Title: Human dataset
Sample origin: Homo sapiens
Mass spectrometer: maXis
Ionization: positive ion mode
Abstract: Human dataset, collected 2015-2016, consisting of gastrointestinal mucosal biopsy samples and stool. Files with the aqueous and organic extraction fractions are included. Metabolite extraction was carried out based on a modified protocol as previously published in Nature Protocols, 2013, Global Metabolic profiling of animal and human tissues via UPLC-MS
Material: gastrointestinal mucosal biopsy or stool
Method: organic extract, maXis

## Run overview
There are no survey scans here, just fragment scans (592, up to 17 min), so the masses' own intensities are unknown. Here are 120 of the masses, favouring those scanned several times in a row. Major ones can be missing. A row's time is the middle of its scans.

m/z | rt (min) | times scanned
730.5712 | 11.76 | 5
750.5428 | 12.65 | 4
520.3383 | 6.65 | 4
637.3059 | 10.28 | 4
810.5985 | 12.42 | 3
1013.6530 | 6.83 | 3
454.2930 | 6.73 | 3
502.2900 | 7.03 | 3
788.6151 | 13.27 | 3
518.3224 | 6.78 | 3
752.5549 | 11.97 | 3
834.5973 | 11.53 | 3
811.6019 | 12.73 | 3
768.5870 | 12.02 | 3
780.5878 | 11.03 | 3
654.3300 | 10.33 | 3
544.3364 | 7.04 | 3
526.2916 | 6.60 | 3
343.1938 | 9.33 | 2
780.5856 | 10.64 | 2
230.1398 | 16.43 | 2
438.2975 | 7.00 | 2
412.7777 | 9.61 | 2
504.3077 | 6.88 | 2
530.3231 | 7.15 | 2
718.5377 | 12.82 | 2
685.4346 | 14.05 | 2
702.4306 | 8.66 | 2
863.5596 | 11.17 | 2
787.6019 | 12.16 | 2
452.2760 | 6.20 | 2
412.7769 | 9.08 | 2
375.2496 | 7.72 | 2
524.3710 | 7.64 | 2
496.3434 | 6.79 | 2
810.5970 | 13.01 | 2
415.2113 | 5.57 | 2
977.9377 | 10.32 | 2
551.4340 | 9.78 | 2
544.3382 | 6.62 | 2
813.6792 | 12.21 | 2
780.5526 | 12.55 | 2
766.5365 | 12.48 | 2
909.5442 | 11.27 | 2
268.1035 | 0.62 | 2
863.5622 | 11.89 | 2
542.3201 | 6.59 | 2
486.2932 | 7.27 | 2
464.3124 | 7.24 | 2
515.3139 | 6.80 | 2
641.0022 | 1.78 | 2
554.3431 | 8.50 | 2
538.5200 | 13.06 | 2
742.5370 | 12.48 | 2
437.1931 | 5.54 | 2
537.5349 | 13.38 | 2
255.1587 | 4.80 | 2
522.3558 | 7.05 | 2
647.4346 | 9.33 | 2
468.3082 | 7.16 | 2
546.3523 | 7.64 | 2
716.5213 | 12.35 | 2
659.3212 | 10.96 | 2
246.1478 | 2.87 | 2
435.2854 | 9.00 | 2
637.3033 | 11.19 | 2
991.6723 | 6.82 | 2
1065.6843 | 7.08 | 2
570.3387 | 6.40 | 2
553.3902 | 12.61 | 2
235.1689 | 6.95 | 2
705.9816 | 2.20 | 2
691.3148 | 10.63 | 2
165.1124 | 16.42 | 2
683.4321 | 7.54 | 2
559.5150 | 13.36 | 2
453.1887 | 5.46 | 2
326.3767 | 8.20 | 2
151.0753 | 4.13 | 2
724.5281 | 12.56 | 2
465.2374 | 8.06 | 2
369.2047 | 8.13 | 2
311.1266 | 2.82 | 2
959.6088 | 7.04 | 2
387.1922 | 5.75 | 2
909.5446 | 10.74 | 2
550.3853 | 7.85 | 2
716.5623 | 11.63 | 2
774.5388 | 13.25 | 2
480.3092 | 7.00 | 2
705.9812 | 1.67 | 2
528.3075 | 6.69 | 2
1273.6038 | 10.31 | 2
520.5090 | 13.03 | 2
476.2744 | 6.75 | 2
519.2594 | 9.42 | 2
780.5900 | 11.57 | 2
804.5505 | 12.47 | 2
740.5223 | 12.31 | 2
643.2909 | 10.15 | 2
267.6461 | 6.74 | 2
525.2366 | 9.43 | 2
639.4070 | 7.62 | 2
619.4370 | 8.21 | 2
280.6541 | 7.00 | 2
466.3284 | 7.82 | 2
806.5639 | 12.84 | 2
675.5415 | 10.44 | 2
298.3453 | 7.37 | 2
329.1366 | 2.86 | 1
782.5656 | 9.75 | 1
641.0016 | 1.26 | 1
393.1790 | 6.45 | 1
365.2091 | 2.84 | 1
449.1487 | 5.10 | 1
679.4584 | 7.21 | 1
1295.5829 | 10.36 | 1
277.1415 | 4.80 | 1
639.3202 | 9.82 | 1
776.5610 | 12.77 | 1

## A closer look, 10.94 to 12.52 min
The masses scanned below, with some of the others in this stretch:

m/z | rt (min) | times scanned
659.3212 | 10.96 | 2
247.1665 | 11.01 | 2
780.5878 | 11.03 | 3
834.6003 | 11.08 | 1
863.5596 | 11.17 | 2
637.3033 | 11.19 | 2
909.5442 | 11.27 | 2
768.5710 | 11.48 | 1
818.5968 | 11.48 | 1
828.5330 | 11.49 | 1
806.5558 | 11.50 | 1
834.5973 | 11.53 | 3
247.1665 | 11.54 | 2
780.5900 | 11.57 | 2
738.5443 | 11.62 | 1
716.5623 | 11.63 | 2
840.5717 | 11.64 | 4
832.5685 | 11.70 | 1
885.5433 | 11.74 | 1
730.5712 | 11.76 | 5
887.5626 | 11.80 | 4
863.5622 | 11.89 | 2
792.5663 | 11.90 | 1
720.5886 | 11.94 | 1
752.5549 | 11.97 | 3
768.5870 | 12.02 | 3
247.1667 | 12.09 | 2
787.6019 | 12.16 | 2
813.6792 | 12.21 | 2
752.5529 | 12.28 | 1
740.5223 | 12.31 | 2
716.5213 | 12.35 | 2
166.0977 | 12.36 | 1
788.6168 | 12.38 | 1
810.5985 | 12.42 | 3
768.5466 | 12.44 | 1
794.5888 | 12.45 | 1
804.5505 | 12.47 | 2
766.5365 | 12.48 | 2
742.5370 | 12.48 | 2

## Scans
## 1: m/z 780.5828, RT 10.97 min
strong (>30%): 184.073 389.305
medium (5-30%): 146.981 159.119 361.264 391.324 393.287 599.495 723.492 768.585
Composition C45H83NO7P+; not identified further. Likely class: Glycerophospholipids. A better scan would help confirm this.
Peak formulas, by exact mass:
- 389.305 C25H41O3+

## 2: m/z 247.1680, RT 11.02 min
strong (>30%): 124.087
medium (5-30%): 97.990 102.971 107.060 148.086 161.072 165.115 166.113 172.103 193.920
Tentative composition C16H23O2+.

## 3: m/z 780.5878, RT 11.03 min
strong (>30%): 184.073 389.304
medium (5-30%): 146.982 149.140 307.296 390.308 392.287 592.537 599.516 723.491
Tentative composition C45H83NO7P+. Likely class: Glycerophospholipids.
Peak formulas, by exact mass:
- 389.304 C25H41O3+

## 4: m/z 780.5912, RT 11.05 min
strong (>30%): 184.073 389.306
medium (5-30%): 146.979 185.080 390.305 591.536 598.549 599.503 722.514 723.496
Tentative composition C45H83NO7P+. Likely class: Glycerophospholipids.
Peak formulas, by exact mass:
- 185.080 C9H13O4+
- 389.306 C25H41O3+
- 591.536 C38H71O4+
- 599.503 C39H67O4+
- 722.514 C41H73NO7P+ (loss of C4H10)

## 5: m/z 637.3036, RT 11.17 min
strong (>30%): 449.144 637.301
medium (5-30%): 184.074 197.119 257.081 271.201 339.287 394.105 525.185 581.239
Losses from the precursor: C4H8 to 581.239. No confident formula. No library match.

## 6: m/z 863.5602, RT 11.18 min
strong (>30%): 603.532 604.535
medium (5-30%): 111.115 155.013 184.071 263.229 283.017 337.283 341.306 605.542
Ion C45H84O13P+, likely [M+H]+ of C45H83O13P; structure open. Likely class: Glycerophospholipids.
Peak formulas, by exact mass:
- 283.017 C15H8O4P+
- 341.306 C21H41O3+
- 603.532 C39H71O4+

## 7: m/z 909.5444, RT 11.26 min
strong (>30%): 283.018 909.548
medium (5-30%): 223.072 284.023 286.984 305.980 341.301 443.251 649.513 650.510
Probably PI 38:4, C47H83O13P, as [M+Na]+.
Peak formulas, by exact mass:
- 283.018 C6H13NaO9P+
- 909.548 C47H83NaO13P+ (precursor)

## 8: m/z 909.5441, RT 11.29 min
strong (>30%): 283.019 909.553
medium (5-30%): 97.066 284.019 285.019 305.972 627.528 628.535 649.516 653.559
Ion C47H83NaO13P+, likely [M+Na]+ of C47H83O13P; structure open. Likely class: Glycerophospholipids.
Peak formulas, by exact mass:
- 283.019 C6H13NaO9P+
- 909.553 C47H83NaO13P+ (precursor)

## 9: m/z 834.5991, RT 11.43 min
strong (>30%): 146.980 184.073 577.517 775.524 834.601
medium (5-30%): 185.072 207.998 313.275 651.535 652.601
Ion C48H85NO8P+, likely [M+H]+ of C48H84NO8P; structure open. Likely class: Glycerophospholipids.
Peak formulas, by exact mass:
- 313.275 C19H37O3+
- 577.517 C37H69O4+
- 652.601 C44H78NO2+
- 775.524 C45H76O8P+ (loss of C3H9N)
- 834.601 C48H85NO8P+ (precursor)

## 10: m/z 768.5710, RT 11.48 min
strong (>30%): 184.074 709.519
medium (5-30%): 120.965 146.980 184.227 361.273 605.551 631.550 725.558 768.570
No confident formula. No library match.

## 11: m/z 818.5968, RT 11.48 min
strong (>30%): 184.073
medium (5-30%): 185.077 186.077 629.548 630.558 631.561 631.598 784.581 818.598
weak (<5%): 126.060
A weak lead: PC O-40:7, C48H84NO7P, [M+H]+. A better scan would help confirm this.
Peak formulas, by exact mass:
- 629.548 C41H73O4+
- 818.598 C48H85NO7P+ (precursor)

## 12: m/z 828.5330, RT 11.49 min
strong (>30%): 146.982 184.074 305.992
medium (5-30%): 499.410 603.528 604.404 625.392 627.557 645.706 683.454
Tentative composition C42H80NNaO11P+. Another ion of the same compound would help confirm this.
Peak formulas, by exact mass:
- 146.982 C2H5NaO4P+
- 499.410 C31H56NaO3+

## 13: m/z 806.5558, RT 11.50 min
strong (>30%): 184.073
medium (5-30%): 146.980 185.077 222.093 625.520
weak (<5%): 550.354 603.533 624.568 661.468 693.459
Tentative composition C42H81NO11P+. A better scan would help confirm this.
Peak formulas, by exact mass:
- 222.093 C15H12NO+

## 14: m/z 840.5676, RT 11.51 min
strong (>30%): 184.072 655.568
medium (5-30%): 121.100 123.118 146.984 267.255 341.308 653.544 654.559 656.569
Probably PS 40:4, C46H82NO10P, as [M+H]+.
Peak formulas, by exact mass:
- 121.100 C9H13+
- 123.118 C9H15+
- 146.984 C4H4O4P+
- 654.559 C39H77NO4P+
- 655.568 C43H75O4+

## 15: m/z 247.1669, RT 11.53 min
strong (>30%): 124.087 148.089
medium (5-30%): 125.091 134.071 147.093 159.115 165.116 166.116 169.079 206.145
Tentative composition C12H19N6+. A better scan would help confirm this.
Peak formulas, by exact mass:
- 124.087 C6H10N3+
- 134.071 C7H8N3+
- 147.093 C9H11N2+

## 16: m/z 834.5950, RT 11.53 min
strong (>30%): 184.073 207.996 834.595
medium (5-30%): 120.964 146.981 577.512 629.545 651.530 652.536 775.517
Tentative composition C48H85NO8P+.

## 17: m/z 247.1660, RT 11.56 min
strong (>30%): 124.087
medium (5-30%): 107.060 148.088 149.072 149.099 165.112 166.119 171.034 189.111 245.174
Tentative composition C12H19N6+. A better scan would help confirm this.
Peak formulas, by exact mass:
- 107.060 C6H7N2+
- 124.087 C6H10N3+
- 148.088 C8H10N3+ (loss of C4H9N3)
- 165.112 C8H13N4+ (loss of C4H6N2)

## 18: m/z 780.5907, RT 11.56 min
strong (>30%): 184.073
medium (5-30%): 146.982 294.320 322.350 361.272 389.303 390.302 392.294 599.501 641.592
Tentative composition C45H83NO7P+. Likely class: Glycerophospholipids.
Peak formulas, by exact mass:
- 361.272 C23H37O3+
- 389.303 C25H41O3+
- 390.302 C24H40NO3+
- 599.501 C39H67O4+
- 641.592 C43H77O3+

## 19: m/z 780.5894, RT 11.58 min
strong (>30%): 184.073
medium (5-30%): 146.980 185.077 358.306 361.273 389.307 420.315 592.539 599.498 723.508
Tentative composition C45H83NO7P+. Likely class: Glycerophospholipids.
Peak formulas, by exact mass:
- 361.273 C23H37O3+
- 389.307 C25H41O3+
- 592.539 C34H75NO4P+

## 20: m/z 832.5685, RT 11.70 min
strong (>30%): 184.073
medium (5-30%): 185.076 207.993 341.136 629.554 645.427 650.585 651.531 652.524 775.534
Ion C44H83NO11P+, likely [M+H]+ of C44H82NO11P; structure open.
Peak formulas, by exact mass:
- 629.554 C41H73O4+
Structure candidates for C44H82NO11P [M+H]+, most likely first:
- 0.15 p-isopgf2-pc, CCCCCCCCCCCCCCCC(=O)OCC(COP(=O)([O-])OCC[N+](C)(C)C)OC(=O)CCCC=CCC1C(O)CC(O)C1C=CC(O)CCCCC
- 0.04 CCCCCCCCCCCCCCCCOCC(COP(=O)([O-])OCC[N+](C)(C)C)OC(=O)CCCC=CCC1C2CC(OO2)C1C=CC(CCCCC)OO
- 0.81 not listed

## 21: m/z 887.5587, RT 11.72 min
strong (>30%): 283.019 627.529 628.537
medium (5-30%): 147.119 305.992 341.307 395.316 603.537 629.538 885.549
Probably PI 38:4, C47H83O13P, as [M+H]+. A better scan would help confirm this.
Peak formulas, by exact mass:
- 283.019 C8H12O9P+
- 341.307 C21H41O3+
- 395.316 C24H43O4+
- 603.537 C39H71O4+

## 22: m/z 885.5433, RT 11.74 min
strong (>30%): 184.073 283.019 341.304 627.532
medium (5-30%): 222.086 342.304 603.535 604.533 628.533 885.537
No confident formula. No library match.

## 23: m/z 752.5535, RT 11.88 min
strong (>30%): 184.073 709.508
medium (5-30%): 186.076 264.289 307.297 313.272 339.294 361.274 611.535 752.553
Tentative composition C43H79NO7P+. A better scan would help confirm this.
Peak formulas, by exact mass:
- 307.297 C21H39O+
- 313.272 C19H37O3+
- 361.274 C23H37O3+
- 752.553 C43H79NO7P+ (precursor)

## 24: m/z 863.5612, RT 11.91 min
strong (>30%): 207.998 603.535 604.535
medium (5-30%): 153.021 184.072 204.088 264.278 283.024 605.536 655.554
Ion C45H84O13P+, likely [M+H]+ of C45H83O13P; structure open. Likely class: Glycerophospholipids.
Peak formulas, by exact mass:
- 603.535 C39H71O4+
- 605.536 C35H73O7+

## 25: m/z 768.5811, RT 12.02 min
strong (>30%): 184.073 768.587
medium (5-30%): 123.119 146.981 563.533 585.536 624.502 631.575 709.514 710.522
Ion C44H83NO7P+, likely [M+H]+ of C44H82NO7P; structure open. Likely class: Glycerophospholipids. A better scan would help confirm this.
Peak formulas, by exact mass:
- 709.514 C41H74O7P+ (loss of C3H9N)
- 768.587 C44H83NO7P+ (precursor)

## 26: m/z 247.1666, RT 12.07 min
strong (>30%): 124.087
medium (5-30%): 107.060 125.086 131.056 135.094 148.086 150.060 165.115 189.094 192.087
Tentative composition C12H19N6+. A better scan would help confirm this.
Peak formulas, by exact mass:
- 107.060 C6H7N2+
- 124.087 C6H10N3+
- 148.086 C8H10N3+ (loss of C4H9N3)
- 165.115 C8H13N4+ (loss of C4H6N2)

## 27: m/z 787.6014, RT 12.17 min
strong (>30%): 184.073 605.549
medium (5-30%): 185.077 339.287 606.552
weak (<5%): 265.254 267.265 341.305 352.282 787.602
Composition C44H85NO8P+; not identified further. Likely class: Glycerophospholipids. What was isolated is the M+1 isotope of that ion.

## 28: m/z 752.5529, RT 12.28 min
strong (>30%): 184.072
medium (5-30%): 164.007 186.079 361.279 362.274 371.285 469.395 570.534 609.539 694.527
Tentative composition C43H79NO7P+. A better scan would help confirm this.
Peak formulas, by exact mass:
- 609.539 C38H74O3P+

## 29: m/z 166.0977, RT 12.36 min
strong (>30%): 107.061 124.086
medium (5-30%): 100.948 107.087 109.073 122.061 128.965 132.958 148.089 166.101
Tentative formulas, best first: C8H12N3O+, score 0.60. The first would be C8H11N3O as [M+H]+. If C8H12N3O+: fragments: 124.086 C6H10N3+, 122.061 C7H8NO+, 107.061 C6H7N2+. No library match.

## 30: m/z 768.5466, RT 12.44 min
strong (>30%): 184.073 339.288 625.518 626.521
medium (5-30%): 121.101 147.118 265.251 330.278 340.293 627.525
Composition C43H77NO8P+; not identified further. Likely class: Glycerophospholipids. What was isolated is the M+2 isotope of that ion.

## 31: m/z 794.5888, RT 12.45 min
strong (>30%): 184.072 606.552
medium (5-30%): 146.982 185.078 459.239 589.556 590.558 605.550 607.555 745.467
Tentative composition C42H85NO10P+. Likely class: Glycerophospholipids.
Peak formulas, by exact mass:
- 459.239 C19H40O10P+
- 589.556 C39H73O3+
- 605.550 C39H73O4+

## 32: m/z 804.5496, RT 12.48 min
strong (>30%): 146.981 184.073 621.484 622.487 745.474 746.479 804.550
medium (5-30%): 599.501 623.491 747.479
Ion C44H80NNaO8P+, likely [M+Na]+ of C44H80NO8P; structure open. Likely class: Glycerophospholipids.
Peak formulas, by exact mass:
- 146.981 C2H5NaO4P+
- 745.474 C41H71NaO8P+ (loss of C3H9N)
- 746.479 C40H70NNaO8P+ (loss of C4H10)
- 804.550 C44H80NNaO8P+ (precursor)

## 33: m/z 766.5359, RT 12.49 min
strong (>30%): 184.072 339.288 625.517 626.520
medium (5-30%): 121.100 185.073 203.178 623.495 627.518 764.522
Composition C43H77NO8P+; not identified further. Likely class: Glycerophospholipids.
Peak formulas, by exact mass:
- 203.178 C15H23+
- 339.288 C21H39O3+

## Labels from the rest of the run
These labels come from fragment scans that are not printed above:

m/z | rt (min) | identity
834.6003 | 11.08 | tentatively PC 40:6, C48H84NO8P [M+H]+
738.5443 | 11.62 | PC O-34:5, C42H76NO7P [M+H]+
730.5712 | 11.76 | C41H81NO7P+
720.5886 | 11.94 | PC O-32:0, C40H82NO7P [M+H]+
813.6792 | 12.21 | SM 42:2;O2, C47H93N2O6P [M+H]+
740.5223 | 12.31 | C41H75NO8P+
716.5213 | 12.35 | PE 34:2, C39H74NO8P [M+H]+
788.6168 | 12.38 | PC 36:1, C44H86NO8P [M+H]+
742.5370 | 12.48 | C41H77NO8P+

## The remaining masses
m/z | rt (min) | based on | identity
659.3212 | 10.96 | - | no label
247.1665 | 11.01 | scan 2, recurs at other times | tentatively C16H23O2+ (perhaps background, or a peak's tail)
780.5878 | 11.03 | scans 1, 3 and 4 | probably C45H83NO7P+
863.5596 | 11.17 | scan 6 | probably C45H83O13P [M+H]+
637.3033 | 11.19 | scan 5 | no label
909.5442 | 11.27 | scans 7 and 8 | likely PI 38:4, C47H83O13P [M+Na]+
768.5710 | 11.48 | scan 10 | no label
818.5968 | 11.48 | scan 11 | tentatively PC O-40:7, C48H84NO7P [M+H]+
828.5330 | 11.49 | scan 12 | tentatively C42H80NNaO11P+
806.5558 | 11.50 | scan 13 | tentatively C42H81NO11P+
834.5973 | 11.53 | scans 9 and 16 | probably C48H84NO8P [M+H]+
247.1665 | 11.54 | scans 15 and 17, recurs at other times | tentatively C12H19N6+ (perhaps background, or a peak's tail)
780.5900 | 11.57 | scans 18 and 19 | tentatively C45H83NO7P+
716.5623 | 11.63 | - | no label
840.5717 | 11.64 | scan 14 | likely PS 40:4, C46H82NO10P [M+H]+
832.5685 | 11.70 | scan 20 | probably C44H82NO11P [M+H]+
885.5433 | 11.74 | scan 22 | no label
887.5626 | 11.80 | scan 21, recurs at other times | likely PI 38:4, C47H83O13P [M+H]+ (perhaps background, or a peak's tail)
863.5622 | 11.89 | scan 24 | probably C45H83O13P [M+H]+
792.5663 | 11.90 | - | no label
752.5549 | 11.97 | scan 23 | tentatively C43H79NO7P+
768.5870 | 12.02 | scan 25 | probably C44H82NO7P [M+H]+
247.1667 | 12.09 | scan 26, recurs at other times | tentatively C12H19N6+ (perhaps background, or a peak's tail)
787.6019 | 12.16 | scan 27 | perhaps an isotope peak of C44H85NO8P+
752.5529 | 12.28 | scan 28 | tentatively C43H79NO7P+
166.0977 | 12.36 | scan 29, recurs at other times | no label (perhaps background, or a peak's tail)
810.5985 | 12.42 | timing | probably [M+Na]+ of the molecule that gives 788.6168 (PC 36:1)
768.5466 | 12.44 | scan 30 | perhaps an isotope peak of C43H77NO8P+
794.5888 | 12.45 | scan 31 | tentatively C42H85NO10P+
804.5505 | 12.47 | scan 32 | probably C44H80NO8P [M+Na]+
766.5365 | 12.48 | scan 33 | C43H77NO8P+

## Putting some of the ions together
- At 12.38 min, 2 masses probably come from one molecule, PC 36:1 (C44H86NO8P): 788.6168 [M+H]+ and 810.5985 [M+Na]+.